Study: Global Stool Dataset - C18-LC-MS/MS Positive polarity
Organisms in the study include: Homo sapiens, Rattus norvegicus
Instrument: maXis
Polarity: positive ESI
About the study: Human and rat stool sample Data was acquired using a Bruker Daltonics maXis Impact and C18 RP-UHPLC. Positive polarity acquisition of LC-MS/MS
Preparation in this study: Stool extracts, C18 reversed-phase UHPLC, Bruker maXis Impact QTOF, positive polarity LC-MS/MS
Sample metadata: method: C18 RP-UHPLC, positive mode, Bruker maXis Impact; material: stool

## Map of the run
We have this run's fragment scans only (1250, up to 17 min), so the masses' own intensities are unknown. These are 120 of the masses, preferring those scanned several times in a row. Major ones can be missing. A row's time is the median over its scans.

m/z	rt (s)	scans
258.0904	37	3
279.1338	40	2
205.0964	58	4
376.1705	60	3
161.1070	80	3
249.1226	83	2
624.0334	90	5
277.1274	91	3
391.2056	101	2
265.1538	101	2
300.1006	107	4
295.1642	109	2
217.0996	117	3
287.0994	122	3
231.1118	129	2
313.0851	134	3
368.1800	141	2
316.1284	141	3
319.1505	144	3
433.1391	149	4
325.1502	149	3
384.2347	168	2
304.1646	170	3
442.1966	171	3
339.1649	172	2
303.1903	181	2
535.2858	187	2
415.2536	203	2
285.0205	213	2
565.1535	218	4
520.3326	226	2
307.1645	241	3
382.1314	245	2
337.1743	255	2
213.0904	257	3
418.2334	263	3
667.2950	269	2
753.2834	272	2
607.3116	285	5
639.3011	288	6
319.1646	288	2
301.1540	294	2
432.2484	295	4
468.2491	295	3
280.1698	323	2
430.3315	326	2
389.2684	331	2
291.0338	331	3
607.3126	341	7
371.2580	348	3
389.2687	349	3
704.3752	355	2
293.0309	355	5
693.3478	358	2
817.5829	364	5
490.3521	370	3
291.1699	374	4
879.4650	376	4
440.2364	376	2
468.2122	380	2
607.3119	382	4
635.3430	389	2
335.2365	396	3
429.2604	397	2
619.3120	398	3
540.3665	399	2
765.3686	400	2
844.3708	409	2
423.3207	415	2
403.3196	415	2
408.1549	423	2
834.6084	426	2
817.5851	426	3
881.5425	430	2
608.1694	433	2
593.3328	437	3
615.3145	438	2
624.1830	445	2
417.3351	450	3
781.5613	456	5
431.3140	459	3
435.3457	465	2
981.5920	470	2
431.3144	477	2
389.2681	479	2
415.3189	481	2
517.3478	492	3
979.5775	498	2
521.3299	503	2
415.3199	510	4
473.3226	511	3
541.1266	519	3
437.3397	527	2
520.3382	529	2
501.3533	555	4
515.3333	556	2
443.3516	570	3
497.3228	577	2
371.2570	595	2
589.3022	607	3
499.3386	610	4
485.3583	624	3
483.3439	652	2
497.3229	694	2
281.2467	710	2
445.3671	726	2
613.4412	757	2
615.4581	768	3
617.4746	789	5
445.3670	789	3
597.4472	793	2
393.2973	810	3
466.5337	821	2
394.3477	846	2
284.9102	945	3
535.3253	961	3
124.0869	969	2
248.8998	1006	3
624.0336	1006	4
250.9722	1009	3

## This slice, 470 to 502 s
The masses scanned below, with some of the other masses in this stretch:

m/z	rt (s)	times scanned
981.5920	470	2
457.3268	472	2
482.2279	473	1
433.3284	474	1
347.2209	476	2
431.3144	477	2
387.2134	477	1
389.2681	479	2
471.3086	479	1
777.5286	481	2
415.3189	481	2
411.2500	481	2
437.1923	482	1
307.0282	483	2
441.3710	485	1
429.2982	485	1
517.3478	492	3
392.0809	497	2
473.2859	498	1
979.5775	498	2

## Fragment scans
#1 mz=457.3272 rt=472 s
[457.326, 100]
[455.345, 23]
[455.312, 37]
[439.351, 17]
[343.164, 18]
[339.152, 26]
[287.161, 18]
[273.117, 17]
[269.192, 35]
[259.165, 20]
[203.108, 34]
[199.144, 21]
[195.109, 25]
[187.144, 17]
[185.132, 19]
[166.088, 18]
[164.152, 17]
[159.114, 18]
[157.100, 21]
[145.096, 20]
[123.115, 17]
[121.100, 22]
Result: Composition C27H46NaO4+; not identified further. This ion alone may not settle the call.

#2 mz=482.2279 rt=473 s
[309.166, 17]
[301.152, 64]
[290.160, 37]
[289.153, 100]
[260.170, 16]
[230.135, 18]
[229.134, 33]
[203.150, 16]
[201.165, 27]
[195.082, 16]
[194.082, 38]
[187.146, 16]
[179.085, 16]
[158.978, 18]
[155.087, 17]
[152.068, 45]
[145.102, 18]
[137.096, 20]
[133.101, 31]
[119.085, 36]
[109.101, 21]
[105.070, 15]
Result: Fragments with one fitting formula: 145.102 C11H13+, 133.101 C10H13+, 119.085 C9H11+, 109.101 C8H13+, 105.070 C8H9+. No confident formula. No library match.

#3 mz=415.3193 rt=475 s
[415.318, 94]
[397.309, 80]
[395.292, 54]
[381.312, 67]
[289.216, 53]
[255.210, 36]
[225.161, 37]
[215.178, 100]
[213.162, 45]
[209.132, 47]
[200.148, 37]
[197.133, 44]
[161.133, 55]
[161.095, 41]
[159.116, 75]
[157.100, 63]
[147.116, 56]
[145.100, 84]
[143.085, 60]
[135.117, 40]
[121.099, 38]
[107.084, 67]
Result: Composition C27H43O3+; not identified further. Class: Steroids and steroid derivatives.
Candidates for C27H42O3 [M+H]+, with the chance of each:
- diosgenin, CC1CCC2(OC1)OC1CC3C4CC=C5CC(O)CCC5(C)C4CCC3(C)C1C2C: 0.15
- something else: 0.85
Peak assignments:
- 415.318: C27H43O3+ (precursor)
- 397.309: C27H41O2+ loss of H2O
- 289.216: C19H29O2+ loss of C8H14O
- 255.210: C19H27+ loss of C8H16O3
- 225.161: C17H21+ loss of C10H22O3
- 215.178: C16H23+
- 213.162: C16H21+
- 209.132: C16H17+
- 197.133: C15H17+
- 161.095: C11H13O+
- 159.116: C12H15+
- 147.116: C11H15+
- 145.100: C11H13+
- 143.085: C11H11+
- 135.117: C10H15+
- 107.084: C8H11+

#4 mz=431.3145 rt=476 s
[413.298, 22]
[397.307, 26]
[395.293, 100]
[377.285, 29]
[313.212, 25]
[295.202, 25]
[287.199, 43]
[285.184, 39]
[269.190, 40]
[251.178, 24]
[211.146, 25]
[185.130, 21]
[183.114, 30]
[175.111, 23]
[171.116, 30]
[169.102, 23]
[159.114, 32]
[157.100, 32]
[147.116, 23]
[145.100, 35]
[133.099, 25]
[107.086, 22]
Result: Composition C27H43O4+; not identified further. Class: Steroids and steroid derivatives.
Peak assignments:
- 395.293: C27H39O2+ loss of 2 H2O
- 377.285: C27H37O+ loss of 3 H2O
- 287.199: C19H27O2+ loss of C8H16O2
- 285.184: C19H25O2+ loss of C8H18O2
- 269.190: C19H25O+ loss of C8H18O3
- 175.111: C12H15O+
- 171.116: C13H15+
- 157.100: C12H13+
- 147.116: C11H15+
- 145.100: C11H13+
- 107.086: C8H11+

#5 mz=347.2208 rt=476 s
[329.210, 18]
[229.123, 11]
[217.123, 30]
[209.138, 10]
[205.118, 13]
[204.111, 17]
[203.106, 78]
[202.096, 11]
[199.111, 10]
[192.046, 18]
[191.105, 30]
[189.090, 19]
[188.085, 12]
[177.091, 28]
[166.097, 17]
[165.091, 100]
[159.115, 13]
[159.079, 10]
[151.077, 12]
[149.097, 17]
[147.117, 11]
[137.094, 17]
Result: Likely formula C21H30O4 ([M+H]+, ion C21H31O4+).
Candidates for C21H30O4 [M+H]+, with the chance of each:
- Cc1c(C)c2c(c(C)c1O)C=CC(C)(CCCC(C)CCC(=O)O)O2 (in silico): 0.13
- something else: 0.87
Peak assignments:
- 329.210: C21H29O3+ loss of H2O
- 229.123: C15H17O2+ loss of C6H14O2
- 203.106: C13H15O2+ loss of C8H16O2
- 199.111: C14H15O+ loss of C7H16O3
- 191.105: C12H15O2+ loss of C9H16O2
- 189.090: C12H13O2+ loss of C9H18O2
- 177.091: C11H13O2+ loss of C10H18O2
- 165.091: C10H13O2+ loss of C11H18O2
- 159.115: C12H15+ loss of C9H16O4
- 147.117: C11H15+

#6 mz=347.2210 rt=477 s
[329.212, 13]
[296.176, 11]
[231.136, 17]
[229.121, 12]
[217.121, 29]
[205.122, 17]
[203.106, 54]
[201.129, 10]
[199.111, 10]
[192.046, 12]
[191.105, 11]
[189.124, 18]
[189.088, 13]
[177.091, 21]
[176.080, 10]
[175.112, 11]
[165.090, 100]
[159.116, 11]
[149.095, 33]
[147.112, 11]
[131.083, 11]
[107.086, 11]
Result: Likely formula C21H30O4 ([M+H]+, ion C21H31O4+).
Candidates for C21H30O4 [M+H]+, with the chance of each:
- Cc1c(C)c2c(c(C)c1O)C=CC(C)(CCCC(C)CCC(=O)O)O2 (in silico): 0.13
- something else: 0.87
Peak assignments:
- 329.212: C21H29O3+ loss of H2O
- 296.176: C20H24O2+•
- 231.136: C15H19O2+ loss of C6H12O2
- 229.121: C15H17O2+ loss of C6H14O2
- 217.121: C14H17O2+ loss of C7H14O2
- 205.122: C13H17O2+ loss of C8H14O2
- 203.106: C13H15O2+ loss of C8H16O2
- 199.111: C14H15O+ loss of C7H16O3
- 191.105: C12H15O2+ loss of C9H16O2
- 177.091: C11H13O2+ loss of C10H18O2
- 175.112: C12H15O+ loss of C9H16O3
- 165.090: C10H13O2+ loss of C11H18O2
- 159.116: C12H15+ loss of C9H16O4
- 149.095: C10H13O+ loss of C11H18O3
- 107.086: C8H11+

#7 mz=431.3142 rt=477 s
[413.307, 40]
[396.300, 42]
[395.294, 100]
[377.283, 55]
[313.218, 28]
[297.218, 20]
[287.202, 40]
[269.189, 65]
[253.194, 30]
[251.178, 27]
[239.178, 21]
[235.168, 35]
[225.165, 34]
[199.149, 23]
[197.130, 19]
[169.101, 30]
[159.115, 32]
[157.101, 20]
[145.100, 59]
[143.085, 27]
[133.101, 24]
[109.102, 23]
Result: Composition C27H43O4+; not identified further. Class: Steroids and steroid derivatives.
Peak assignments:
- 395.294: C27H39O2+ loss of 2 H2O
- 377.283: C27H37O+ loss of 3 H2O
- 269.189: C19H25O+ loss of C8H18O3
- 253.194: C19H25+ loss of C8H18O4
- 239.178: C18H23+ loss of C9H20O4
- 235.168: C15H23O2+ loss of C12H20O2
- 199.149: C15H19+
- 169.101: C13H13+
- 157.101: C12H13+
- 145.100: C11H13+
- 143.085: C11H11+
- 133.101: C10H13+

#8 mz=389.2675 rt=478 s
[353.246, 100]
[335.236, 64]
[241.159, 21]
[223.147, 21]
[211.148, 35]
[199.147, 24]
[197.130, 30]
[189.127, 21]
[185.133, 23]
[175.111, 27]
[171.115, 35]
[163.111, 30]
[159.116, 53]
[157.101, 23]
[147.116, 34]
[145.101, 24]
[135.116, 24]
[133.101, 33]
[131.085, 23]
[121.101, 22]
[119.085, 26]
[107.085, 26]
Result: Composition C24H37O4+; not identified further. Class: Steroids and steroid derivatives. May be an in-source fragment.
Peak assignments:
- 353.246: C24H33O2+ loss of 2 H2O
- 335.236: C24H31O+ loss of 3 H2O
- 241.159: C17H21O+ loss of C7H16O3
- 211.148: C16H19+ loss of C8H18O4
- 199.147: C15H19+ loss of C9H18O4
- 189.127: C13H17O+
- 185.133: C14H17+
- 175.111: C12H15O+
- 171.115: C13H15+
- 163.111: C11H15O+
- 159.116: C12H15+
- 157.101: C12H13+
- 147.116: C11H15+
- 145.101: C11H13+
- 135.116: C10H15+
- 133.101: C10H13+
- 131.085: C10H11+
- 121.101: C9H13+
- 119.085: C9H11+
- 107.085: C8H11+

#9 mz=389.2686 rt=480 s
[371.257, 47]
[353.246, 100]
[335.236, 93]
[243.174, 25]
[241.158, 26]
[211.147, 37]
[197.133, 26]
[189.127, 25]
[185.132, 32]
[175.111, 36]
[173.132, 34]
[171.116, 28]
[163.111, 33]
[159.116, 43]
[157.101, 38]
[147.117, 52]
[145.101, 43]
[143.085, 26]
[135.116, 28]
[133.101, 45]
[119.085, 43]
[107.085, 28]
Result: Composition C24H37O4+; not identified further. Class: Steroids and steroid derivatives.
Peak assignments:
- 371.257: C24H35O3+ loss of H2O
- 353.246: C24H33O2+ loss of 2 H2O
- 335.236: C24H31O+ loss of 3 H2O
- 243.174: C17H23O+ loss of C7H14O3
- 241.158: C17H21O+ loss of C7H16O3
- 211.147: C16H19+ loss of C8H18O4
- 197.133: C15H17+ loss of C9H20O4
- 189.127: C13H17O+
- 185.132: C14H17+
- 175.111: C12H15O+
- 173.132: C13H17+
- 171.116: C13H15+
- 163.111: C11H15O+
- 159.116: C12H15+
- 157.101: C12H13+
- 147.117: C11H15+
- 145.101: C11H13+
- 143.085: C11H11+
- 135.116: C10H15+
- 133.101: C10H13+
- 119.085: C9H11+
- 107.085: C8H11+

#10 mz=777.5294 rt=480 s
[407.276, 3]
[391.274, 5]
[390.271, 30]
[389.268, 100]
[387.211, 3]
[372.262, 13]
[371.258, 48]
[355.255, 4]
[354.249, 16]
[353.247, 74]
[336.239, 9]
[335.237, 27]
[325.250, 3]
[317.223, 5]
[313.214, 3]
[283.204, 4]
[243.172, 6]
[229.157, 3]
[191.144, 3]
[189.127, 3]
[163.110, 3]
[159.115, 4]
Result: Tentative composition C48H73O8+. Class: Steroids and steroid derivatives.
Peak assignments:
- 389.268: C24H37O4+
- 371.258: C24H35O3+
- 353.247: C24H33O2+
- 335.237: C24H31O+
- 317.223: C24H29+
- 283.204: C20H27O+
- 243.172: C17H23O+

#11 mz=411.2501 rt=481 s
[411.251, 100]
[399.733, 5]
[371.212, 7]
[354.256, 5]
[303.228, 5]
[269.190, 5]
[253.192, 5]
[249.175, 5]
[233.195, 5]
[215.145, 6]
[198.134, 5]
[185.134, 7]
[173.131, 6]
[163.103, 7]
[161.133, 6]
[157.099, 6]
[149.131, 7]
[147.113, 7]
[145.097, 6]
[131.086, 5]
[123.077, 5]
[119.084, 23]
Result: Tentative composition C24H36NaO4+.

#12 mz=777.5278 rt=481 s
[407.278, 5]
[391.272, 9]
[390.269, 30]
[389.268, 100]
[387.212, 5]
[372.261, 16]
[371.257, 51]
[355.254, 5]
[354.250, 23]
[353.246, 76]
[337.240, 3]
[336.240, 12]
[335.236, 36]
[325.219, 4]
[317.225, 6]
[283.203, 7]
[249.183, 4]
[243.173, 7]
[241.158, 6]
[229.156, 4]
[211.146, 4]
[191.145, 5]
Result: Tentative composition C48H73O8+. Class: Steroids and steroid derivatives.
Peak assignments:
- 407.278: C24H39O5+
- 389.268: C24H37O4+
- 371.257: C24H35O3+
- 353.246: C24H33O2+
- 335.236: C24H31O+
- 317.225: C24H29+
- 283.203: C20H27O+
- 243.173: C17H23O+
- 241.158: C17H21O+

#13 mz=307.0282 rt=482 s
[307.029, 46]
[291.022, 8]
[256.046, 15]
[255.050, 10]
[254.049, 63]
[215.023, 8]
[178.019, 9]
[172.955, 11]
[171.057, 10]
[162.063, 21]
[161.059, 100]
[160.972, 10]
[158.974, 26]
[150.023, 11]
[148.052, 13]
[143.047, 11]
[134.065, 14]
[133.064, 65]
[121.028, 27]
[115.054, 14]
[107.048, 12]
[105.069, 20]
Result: Likely formula C16H12Cl2O2 ([M+H]+, ion C16H13Cl2O2+).
Peak assignments:
- 307.029: C16H13Cl2O2+ (precursor)
- 254.049: C16H11ClO+•
- 172.955: C7H3Cl2O+ loss of C9H10O
- 161.059: C10H9O2+ loss of C6H4Cl2
- 150.023: C9H7Cl+•
- 148.052: C9H8O2+•
- 133.064: C9H9O+ loss of C7H4Cl2O
- 121.028: C7H5O2+ loss of C9H8Cl2
- 115.054: C9H7+ loss of C7H6Cl2O2
- 107.048: C7H7O+ loss of C9H6Cl2O
- 105.069: C8H9+

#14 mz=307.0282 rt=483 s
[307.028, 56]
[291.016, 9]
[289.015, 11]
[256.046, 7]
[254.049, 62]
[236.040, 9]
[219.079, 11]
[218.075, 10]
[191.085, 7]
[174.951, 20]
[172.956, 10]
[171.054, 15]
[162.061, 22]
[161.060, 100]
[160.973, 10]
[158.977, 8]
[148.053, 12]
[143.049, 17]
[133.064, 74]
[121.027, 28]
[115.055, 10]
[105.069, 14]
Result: Likely formula C16H12Cl2O2 ([M+H]+, ion C16H13Cl2O2+).
Peak assignments:
- 307.028: C16H13Cl2O2+ (precursor)
- 289.015: C16H11Cl2O+ loss of H2O
- 254.049: C16H11ClO+•
- 219.079: C16H11O+
- 191.085: C15H11+ loss of CH2Cl2O2
- 172.956: C7H3Cl2O+ loss of C9H10O
- 161.060: C10H9O2+ loss of C6H4Cl2
- 143.049: C10H7O+ loss of C6H6Cl2O
- 133.064: C9H9O+ loss of C7H4Cl2O
- 121.027: C7H5O2+ loss of C9H8Cl2
- 115.055: C9H7+ loss of C7H6Cl2O2
- 105.069: C8H9+

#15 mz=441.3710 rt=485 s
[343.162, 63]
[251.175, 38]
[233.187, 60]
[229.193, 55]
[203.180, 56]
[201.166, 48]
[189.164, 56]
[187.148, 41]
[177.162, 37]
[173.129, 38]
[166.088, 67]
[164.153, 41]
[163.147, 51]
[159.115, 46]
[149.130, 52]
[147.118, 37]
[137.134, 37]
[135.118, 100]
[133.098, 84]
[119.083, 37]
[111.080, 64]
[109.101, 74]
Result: Composition C30H49O2+; not identified further.

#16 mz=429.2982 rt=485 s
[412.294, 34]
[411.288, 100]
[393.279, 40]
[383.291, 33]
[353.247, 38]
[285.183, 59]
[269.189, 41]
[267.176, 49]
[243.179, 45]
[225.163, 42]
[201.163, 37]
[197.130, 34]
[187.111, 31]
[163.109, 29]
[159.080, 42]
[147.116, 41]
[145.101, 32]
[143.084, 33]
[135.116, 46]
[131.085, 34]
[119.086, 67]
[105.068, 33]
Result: Tentative composition C27H41O4+.
Peak assignments:
- 411.288: C27H39O3+ loss of H2O
- 393.279: C27H37O2+ loss of 2 H2O
- 383.291: C26H39O2+ loss of CH2O2
- 353.247: C24H33O2+ loss of C3H8O2
- 285.183: C19H25O2+ loss of C8H16O2
- 269.189: C19H25O+ loss of C8H16O3
- 225.163: C17H21+
- 201.163: C15H21+
- 187.111: C13H15O+
- 159.080: C11H11O+
- 147.116: C11H15+
- 145.101: C11H13+
- 143.084: C11H11+
- 135.116: C10H15+
- 131.085: C10H11+
- 119.086: C9H11+

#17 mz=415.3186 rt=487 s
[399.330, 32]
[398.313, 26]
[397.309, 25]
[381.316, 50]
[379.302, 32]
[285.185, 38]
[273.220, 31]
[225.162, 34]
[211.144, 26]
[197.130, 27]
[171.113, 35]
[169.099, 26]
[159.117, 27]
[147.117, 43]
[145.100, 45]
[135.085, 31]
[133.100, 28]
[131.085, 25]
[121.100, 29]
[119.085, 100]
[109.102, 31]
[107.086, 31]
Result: Tentative composition C27H43O3+.
Candidates for C27H42O3 [M+H]+, with the chance of each:
- CC(C)=CCCC(C)C1CCC2C1(C)CCC1C23C=CC2(CC(O)CCC12C)OO3: 0.06
- 5alpha,9alpha-epidioxy-cholesta-6,8(14)-dien-3beta-ol, CC(C)CCCC(C)C1CCC2=C3C=CC45CC(O)CCC4(C)C3(CCC21C)OO5: 0.04
- something else: 0.90
Peak assignments:
- 397.309: C27H41O2+ loss of H2O
- 285.185: C19H25O2+ loss of C8H18O
- 273.220: C19H29O+ loss of C8H14O2
- 225.162: C17H21+ loss of C10H22O3
- 159.117: C12H15+
- 147.117: C11H15+
- 145.100: C11H13+
- 133.100: C10H13+
- 131.085: C10H11+
- 119.085: C9H11+
- 109.102: C8H13+
- 107.086: C8H11+

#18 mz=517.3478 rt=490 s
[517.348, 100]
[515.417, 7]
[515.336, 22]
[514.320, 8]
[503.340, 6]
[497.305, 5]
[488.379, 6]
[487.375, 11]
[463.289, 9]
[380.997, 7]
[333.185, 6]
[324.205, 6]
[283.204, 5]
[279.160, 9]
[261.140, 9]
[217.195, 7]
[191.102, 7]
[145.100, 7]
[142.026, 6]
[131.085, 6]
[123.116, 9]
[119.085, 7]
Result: Fragments with one fitting formula: 131.085 C10H11+, 123.116 C9H15+, 119.085 C9H11+. No confident formula. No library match.

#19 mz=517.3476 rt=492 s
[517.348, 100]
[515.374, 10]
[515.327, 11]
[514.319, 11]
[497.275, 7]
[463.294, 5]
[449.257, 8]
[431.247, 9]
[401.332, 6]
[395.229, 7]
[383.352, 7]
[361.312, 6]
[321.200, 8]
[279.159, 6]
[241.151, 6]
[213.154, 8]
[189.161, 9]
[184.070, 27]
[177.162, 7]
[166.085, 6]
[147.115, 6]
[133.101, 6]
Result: Fragments with one fitting formula: 133.101 C10H13+. No confident formula. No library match.

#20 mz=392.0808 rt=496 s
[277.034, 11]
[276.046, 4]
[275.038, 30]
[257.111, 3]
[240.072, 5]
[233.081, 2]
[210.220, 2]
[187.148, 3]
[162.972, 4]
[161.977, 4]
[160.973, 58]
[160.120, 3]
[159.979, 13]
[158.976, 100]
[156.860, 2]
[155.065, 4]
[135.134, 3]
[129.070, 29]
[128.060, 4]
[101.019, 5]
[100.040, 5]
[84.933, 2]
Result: Composition C20H20Cl2NO3+; not identified further.
Peak assignments:
- 275.038: C16H13Cl2+ loss of C4H7NO3
- 158.976: C7H5Cl2+
- 129.070: C10H9+
- 100.040: C4H6NO2+

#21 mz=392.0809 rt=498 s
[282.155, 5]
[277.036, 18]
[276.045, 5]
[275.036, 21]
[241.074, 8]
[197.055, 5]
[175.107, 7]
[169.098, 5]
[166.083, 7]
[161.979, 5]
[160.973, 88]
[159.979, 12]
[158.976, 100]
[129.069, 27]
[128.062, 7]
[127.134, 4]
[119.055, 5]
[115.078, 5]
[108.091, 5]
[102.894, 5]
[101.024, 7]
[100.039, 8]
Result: Composition C20H20Cl2NO3+; not identified further.
Peak assignments:
- 275.036: C16H13Cl2+ loss of C4H7NO3
- 158.976: C7H5Cl2+
- 129.069: C10H9+
- 101.024: C4H5O3+
- 100.039: C4H6NO2+

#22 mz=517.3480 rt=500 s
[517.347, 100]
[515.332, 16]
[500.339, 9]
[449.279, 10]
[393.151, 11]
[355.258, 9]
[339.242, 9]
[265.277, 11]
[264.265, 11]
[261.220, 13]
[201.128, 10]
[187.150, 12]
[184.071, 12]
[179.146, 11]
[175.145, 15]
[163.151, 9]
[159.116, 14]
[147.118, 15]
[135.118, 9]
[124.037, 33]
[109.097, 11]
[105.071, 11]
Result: Fragments with one fitting formula: 159.116 C12H15+. No confident formula. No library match.

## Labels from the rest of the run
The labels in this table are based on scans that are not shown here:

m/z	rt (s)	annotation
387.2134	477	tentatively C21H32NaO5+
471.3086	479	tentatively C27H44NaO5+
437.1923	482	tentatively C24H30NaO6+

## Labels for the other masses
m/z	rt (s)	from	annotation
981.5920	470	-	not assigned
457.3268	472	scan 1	probably C27H46NaO4+
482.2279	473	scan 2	not assigned
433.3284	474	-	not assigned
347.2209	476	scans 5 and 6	probably C21H30O4 [M+H]+
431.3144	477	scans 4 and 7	C27H43O4+
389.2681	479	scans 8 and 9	C24H37O4+
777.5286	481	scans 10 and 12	tentatively C48H73O8+
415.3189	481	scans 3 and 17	C27H43O3+
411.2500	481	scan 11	tentatively C24H36NaO4+
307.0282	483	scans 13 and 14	probably C16H12Cl2O2 [M+H]+
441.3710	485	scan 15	probably C30H49O2+
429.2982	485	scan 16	tentatively C27H41O4+
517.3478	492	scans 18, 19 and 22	not assigned
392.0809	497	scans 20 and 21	C20H20Cl2NO3+
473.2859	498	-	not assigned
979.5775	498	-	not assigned